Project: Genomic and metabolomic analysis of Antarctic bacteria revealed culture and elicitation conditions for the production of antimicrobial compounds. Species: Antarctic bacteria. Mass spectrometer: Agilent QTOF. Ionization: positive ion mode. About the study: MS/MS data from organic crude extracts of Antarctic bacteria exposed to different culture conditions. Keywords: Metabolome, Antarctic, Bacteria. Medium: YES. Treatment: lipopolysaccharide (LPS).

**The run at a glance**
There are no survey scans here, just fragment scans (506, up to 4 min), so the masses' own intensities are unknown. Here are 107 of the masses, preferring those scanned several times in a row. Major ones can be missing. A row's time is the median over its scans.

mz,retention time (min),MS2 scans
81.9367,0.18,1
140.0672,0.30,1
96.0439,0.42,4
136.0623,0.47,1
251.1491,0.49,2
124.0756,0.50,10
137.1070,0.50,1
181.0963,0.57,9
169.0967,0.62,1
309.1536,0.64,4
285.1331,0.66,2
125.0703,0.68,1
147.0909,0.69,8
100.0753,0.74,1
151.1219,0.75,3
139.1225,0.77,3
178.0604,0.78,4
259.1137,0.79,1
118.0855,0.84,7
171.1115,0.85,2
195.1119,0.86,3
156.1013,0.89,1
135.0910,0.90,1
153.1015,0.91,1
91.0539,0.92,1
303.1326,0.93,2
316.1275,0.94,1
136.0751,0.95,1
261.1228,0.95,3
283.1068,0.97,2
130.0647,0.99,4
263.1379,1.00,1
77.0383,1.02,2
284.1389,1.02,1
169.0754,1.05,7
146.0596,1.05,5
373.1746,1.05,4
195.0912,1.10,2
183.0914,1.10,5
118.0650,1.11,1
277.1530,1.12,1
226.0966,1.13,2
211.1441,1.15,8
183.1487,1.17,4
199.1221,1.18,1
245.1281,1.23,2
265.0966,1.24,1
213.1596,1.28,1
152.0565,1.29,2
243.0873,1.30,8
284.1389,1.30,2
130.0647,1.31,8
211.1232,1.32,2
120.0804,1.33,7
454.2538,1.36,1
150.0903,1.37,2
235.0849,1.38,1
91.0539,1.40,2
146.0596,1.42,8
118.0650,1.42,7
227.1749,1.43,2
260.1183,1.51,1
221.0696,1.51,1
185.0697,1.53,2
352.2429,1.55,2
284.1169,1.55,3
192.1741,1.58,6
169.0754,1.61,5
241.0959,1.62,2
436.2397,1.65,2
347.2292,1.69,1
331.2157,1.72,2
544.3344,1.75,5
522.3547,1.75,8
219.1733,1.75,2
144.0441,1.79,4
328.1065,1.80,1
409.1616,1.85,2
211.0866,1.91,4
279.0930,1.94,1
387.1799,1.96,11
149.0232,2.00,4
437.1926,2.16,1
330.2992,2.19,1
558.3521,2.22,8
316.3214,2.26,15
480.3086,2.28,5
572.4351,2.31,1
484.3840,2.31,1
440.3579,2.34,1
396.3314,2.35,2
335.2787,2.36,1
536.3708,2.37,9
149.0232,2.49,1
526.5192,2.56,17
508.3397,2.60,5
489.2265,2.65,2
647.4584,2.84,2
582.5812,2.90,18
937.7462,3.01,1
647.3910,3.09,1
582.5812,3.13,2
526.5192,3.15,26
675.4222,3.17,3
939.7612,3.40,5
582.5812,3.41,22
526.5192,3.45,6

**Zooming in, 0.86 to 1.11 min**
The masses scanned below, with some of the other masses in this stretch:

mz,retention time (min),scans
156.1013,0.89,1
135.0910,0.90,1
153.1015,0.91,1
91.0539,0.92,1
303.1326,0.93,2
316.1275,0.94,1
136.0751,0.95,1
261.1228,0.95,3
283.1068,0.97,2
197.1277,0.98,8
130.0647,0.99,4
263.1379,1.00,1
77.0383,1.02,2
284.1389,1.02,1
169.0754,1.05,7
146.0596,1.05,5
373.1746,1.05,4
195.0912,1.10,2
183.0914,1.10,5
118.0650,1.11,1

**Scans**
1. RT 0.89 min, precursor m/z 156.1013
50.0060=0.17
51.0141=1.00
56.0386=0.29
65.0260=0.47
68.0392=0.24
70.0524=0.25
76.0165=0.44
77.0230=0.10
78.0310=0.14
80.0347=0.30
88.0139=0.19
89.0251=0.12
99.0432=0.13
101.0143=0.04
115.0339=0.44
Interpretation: Ion formula probably C8H14NO2+. Much of the strong signal is not assigned to this ion.

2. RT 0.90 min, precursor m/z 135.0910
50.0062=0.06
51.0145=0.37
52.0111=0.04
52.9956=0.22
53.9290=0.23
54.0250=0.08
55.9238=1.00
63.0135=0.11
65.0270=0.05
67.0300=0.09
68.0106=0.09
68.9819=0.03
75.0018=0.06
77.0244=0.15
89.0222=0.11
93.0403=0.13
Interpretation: Ion formula probably C8H11N2+. A better scan would help confirm this. Much of the strong signal is not assigned to this ion.

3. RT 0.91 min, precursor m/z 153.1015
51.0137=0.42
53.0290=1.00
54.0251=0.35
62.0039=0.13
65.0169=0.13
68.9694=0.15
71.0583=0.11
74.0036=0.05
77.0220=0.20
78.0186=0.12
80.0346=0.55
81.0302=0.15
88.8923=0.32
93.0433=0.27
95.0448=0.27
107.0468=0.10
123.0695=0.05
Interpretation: Ion formula probably C8H13N2O+. This ion alone may not settle the call. Much of the strong signal is not assigned to this ion.

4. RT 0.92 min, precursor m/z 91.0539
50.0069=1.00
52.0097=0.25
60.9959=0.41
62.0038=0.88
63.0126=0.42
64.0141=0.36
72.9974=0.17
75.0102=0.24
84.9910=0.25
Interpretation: Ion formula C7H7+; adduct and structure open. A better scan would help confirm this. Much of the strong signal is not assigned to this ion.

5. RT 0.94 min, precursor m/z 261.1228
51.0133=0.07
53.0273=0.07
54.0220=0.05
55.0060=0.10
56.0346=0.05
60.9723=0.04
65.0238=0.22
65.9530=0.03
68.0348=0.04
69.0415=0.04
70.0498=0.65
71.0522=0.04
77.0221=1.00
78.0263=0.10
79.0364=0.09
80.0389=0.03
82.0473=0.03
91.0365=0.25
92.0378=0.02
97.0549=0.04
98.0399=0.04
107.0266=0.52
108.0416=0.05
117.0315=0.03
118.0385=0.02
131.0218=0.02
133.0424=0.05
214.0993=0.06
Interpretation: Ion formula C14H17N2O3+; adduct and structure open. A better scan would help confirm this.

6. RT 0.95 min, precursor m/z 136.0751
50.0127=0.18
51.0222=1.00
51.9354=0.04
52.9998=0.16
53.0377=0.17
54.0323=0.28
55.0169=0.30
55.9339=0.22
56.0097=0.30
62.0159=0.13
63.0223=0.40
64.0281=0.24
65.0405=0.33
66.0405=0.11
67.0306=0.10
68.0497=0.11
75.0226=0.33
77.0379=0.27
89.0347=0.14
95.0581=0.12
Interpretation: Ion formula C8H10NO+; adduct and structure open. A better scan would help confirm this.
Peak assignments:
- 51.0222 C4H3+ (C4H7NO lost)
- 53.0377 C4H5+ (C4H5NO lost)
- 54.0323 C3H4N+ (C5H6O lost)
- 55.0169 C3H3O+ (C5H7N lost)
- 63.0223 C5H3+ (C3H7NO lost)
- 68.0497 C4H6N+ (C4H4O lost)
- 77.0379 C6H5+ (C2H5NO lost)

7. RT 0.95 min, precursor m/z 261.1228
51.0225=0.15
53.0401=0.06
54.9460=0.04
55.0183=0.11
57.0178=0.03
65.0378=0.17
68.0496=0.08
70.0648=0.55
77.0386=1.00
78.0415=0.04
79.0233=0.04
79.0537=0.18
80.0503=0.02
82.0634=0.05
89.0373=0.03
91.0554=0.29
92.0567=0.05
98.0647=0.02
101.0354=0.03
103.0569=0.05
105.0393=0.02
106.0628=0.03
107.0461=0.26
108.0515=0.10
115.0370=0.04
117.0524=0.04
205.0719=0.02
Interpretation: cyclo(tyrosyl-prolyl), O=C1NC(Cc2ccc(O)cc2)C(=O)N2CCCC12 or a close isomer (C14H16N2O3, [M+H]+). Class: Carboxylic acids and derivatives.
Peak assignments:
- 51.0225 C4H3+
- 55.0183 C3H3O+
- 65.0378 C5H5+
- 68.0496 C4H6N+
- 70.0648 C4H8N+
- 77.0386 C6H5+
- 79.0537 C6H7+
- 82.0634 C5H8N+
- 91.0554 C7H7+
- 107.0461 C2H7N2O3+

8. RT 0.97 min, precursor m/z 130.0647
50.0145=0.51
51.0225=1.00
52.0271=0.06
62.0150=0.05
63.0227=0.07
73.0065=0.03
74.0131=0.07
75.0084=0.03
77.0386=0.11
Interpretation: Putatively Quinoline (C9H7N, [M+H]+): c1ccc2ncccc2c1.
Peak assignments:
- 51.0225 C4H3+ (C5H5N lost)
- 63.0227 C5H3+ (C4H5N lost)
- 77.0386 C6H5+ phenyl

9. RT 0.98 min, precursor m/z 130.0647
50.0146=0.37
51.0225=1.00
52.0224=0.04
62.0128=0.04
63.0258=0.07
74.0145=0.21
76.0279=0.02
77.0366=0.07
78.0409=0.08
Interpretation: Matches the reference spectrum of Quinoline. Formula C9H7N, ion [M+H]+, structure c1ccc2ncccc2c1.
Peak assignments:
- 51.0225 C4H3+ (C5H5N lost)

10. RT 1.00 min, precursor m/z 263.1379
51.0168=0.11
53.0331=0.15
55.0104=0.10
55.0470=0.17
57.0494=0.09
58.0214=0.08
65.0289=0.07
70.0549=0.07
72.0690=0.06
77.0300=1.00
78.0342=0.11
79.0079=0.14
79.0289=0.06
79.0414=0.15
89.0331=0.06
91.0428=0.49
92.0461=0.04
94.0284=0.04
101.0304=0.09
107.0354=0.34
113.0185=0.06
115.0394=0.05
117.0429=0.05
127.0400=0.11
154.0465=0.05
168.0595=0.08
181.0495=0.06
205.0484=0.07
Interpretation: Ion formula C14H19N2O3+; adduct and structure open. A better scan would help confirm this. Much of the strong signal is not assigned to this ion.

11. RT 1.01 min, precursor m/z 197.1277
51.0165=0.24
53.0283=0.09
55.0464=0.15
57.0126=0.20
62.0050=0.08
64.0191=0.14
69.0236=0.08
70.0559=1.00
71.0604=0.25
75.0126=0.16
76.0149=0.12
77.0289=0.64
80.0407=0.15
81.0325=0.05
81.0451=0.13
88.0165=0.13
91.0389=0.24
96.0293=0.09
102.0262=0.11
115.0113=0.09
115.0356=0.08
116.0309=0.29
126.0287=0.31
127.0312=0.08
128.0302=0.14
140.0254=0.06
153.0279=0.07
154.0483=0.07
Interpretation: Ion formula probably C10H17N2O2+. A better scan would help confirm this. Much of the strong signal is not assigned to this ion.

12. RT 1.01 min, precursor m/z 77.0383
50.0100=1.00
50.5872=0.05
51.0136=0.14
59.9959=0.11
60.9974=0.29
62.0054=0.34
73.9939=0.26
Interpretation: Ion formula C6H5+; adduct and structure open. This ion alone may not settle the call. Much of the strong signal is not assigned to this ion.

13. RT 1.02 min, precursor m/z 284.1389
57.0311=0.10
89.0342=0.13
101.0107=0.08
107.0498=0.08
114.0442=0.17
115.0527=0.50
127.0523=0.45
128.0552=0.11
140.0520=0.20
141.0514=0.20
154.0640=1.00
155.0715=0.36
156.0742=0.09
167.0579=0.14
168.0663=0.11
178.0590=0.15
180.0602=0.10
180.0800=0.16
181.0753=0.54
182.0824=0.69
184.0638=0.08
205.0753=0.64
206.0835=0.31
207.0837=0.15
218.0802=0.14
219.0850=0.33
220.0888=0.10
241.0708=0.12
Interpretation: Likely formula C16H17N3O2 ([M+H]+, ion C16H18N3O2+). Class: Harmala alkaloids.
Peak assignments:
- 89.0342 C2H5N2O2+
- 107.0498 C7H7O+
- 115.0527 C9H7+
- 127.0523 C10H7+
- 154.0640 C11H8N+
- 178.0590 C8H8N3O2+
- 180.0800 C13H10N+
- 181.0753 C12H9N2+
- 205.0753 C14H9N2+

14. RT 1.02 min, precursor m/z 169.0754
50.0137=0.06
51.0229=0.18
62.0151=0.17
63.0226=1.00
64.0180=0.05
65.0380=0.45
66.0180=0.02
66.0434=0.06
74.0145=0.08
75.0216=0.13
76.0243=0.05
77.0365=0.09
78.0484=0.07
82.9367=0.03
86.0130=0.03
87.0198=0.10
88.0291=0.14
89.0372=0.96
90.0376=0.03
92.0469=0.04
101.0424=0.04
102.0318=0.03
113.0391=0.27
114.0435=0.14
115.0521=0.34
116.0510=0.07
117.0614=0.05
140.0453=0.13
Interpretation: Tentatively Norharman, c1ccc2c(c1)[nH]c1cnccc12 (C11H8N2, [M+H]+).
Peak assignments:
- 51.0229 C4H3+
- 63.0226 C5H3+
- 65.0380 C5H5+
- 89.0372 C7H5+ (C4H4N2 lost)
- 113.0391 C9H5+ (C2H4N2 lost)
Candidates for C11H8N2 [M+H]+, with the chance of each:
- Norharman, c1ccc2c(c1)[nH]c1cnccc12 0.53
- C1=Cc2c[nH]c3cccc(c23)C=N1 0.04
- other 0.43

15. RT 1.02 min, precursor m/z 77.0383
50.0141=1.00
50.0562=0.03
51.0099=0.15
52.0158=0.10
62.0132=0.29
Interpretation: Ion formula probably C6H5+.

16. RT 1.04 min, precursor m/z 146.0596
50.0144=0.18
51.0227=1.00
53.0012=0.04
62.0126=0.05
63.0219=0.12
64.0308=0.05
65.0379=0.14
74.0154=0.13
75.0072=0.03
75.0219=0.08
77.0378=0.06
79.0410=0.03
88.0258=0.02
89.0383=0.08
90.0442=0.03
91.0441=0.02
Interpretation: Ion formula C9H8NO+; adduct and structure open.
Peak assignments:
- 51.0227 C4H3+ (C5H5NO lost)
- 63.0219 C5H3+ (C4H5NO lost)
- 65.0379 C5H5+ (C4H3NO lost)
- 77.0378 C6H5+ (C3H3NO lost)
- 89.0383 C7H5+ (C2H3NO lost)

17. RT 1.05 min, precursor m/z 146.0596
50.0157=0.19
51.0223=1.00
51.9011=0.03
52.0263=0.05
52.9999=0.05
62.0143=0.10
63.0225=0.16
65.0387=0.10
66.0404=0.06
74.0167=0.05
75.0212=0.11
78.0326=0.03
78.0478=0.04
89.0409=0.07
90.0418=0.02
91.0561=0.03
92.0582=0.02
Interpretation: Ion formula C9H8NO+; adduct and structure open.
Peak assignments:
- 51.0223 C4H3+ (C5H5NO lost)
- 63.0225 C5H3+ (C4H5NO lost)
- 65.0387 C5H5+ (C4H3NO lost)

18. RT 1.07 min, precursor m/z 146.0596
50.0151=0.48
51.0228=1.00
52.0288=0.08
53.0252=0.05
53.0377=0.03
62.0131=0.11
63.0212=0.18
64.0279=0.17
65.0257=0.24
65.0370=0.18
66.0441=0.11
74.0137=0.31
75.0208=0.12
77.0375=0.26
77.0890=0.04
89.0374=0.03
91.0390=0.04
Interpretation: Ion formula C9H8NO+; adduct and structure open.
Peak assignments:
- 51.0228 C4H3+ (C5H5NO lost)
- 63.0212 C5H3+ (C4H5NO lost)
- 65.0370 C5H5+ (C4H3NO lost)
- 77.0375 C6H5+ (C3H3NO lost)

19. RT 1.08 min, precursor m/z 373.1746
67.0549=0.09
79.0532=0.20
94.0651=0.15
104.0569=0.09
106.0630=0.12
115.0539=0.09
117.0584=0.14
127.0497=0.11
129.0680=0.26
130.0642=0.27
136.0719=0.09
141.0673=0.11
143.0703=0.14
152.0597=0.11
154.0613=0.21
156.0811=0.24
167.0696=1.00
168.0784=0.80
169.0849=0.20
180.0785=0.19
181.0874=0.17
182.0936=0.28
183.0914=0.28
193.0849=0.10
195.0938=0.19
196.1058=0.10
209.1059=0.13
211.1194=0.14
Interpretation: Ion formula probably C20H25N2O5+.
Peak assignments:
- 67.0549 C5H7+
- 79.0532 C6H7+
- 94.0651 C6H8N+
- 115.0539 C9H7+
- 127.0497 C5H7N2O2+
- 129.0680 C10H9+
- 130.0642 C9H8N+
- 143.0703 C7H11O3+
- 156.0811 C11H10N+
- 167.0696 C9H11O3+
- 169.0849 C9H13O3+
- 180.0785 C13H10N+
- 183.0914 C12H11N2+
- 193.0849 C11H13O3+
- 209.1059 C14H13N2+

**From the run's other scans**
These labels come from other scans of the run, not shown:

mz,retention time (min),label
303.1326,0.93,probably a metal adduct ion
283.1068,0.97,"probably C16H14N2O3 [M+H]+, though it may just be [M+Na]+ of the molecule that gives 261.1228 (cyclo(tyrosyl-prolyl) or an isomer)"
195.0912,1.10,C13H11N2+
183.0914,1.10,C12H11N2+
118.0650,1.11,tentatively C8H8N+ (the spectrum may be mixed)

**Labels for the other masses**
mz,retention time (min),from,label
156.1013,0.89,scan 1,tentatively C8H14NO2+ (the spectrum may be mixed)
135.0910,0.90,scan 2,tentatively C8H11N2+ (the spectrum may be mixed)
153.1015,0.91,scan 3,tentatively C8H13N2O+ (the spectrum may be mixed)
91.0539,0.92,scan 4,probably C7H7+ (the spectrum may be mixed)
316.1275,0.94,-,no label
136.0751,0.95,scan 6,probably C8H10NO+
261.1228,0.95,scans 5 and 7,"cyclo(tyrosyl-prolyl) or an isomer, C14H16N2O3 [M+H]+"
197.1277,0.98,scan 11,tentatively C10H17N2O2+ (the spectrum may be mixed)
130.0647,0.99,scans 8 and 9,"putatively Quinoline, C9H7N [M+H]+"
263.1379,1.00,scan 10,probably C14H19N2O3+ (the spectrum may be mixed)
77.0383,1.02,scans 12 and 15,probably C6H5+ (the spectrum may be mixed)
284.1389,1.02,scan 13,probably C16H17N3O2 [M+H]+
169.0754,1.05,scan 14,"tentatively Norharman, C11H8N2 [M+H]+"
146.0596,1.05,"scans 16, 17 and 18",C9H8NO+
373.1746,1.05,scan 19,tentatively C20H25N2O5+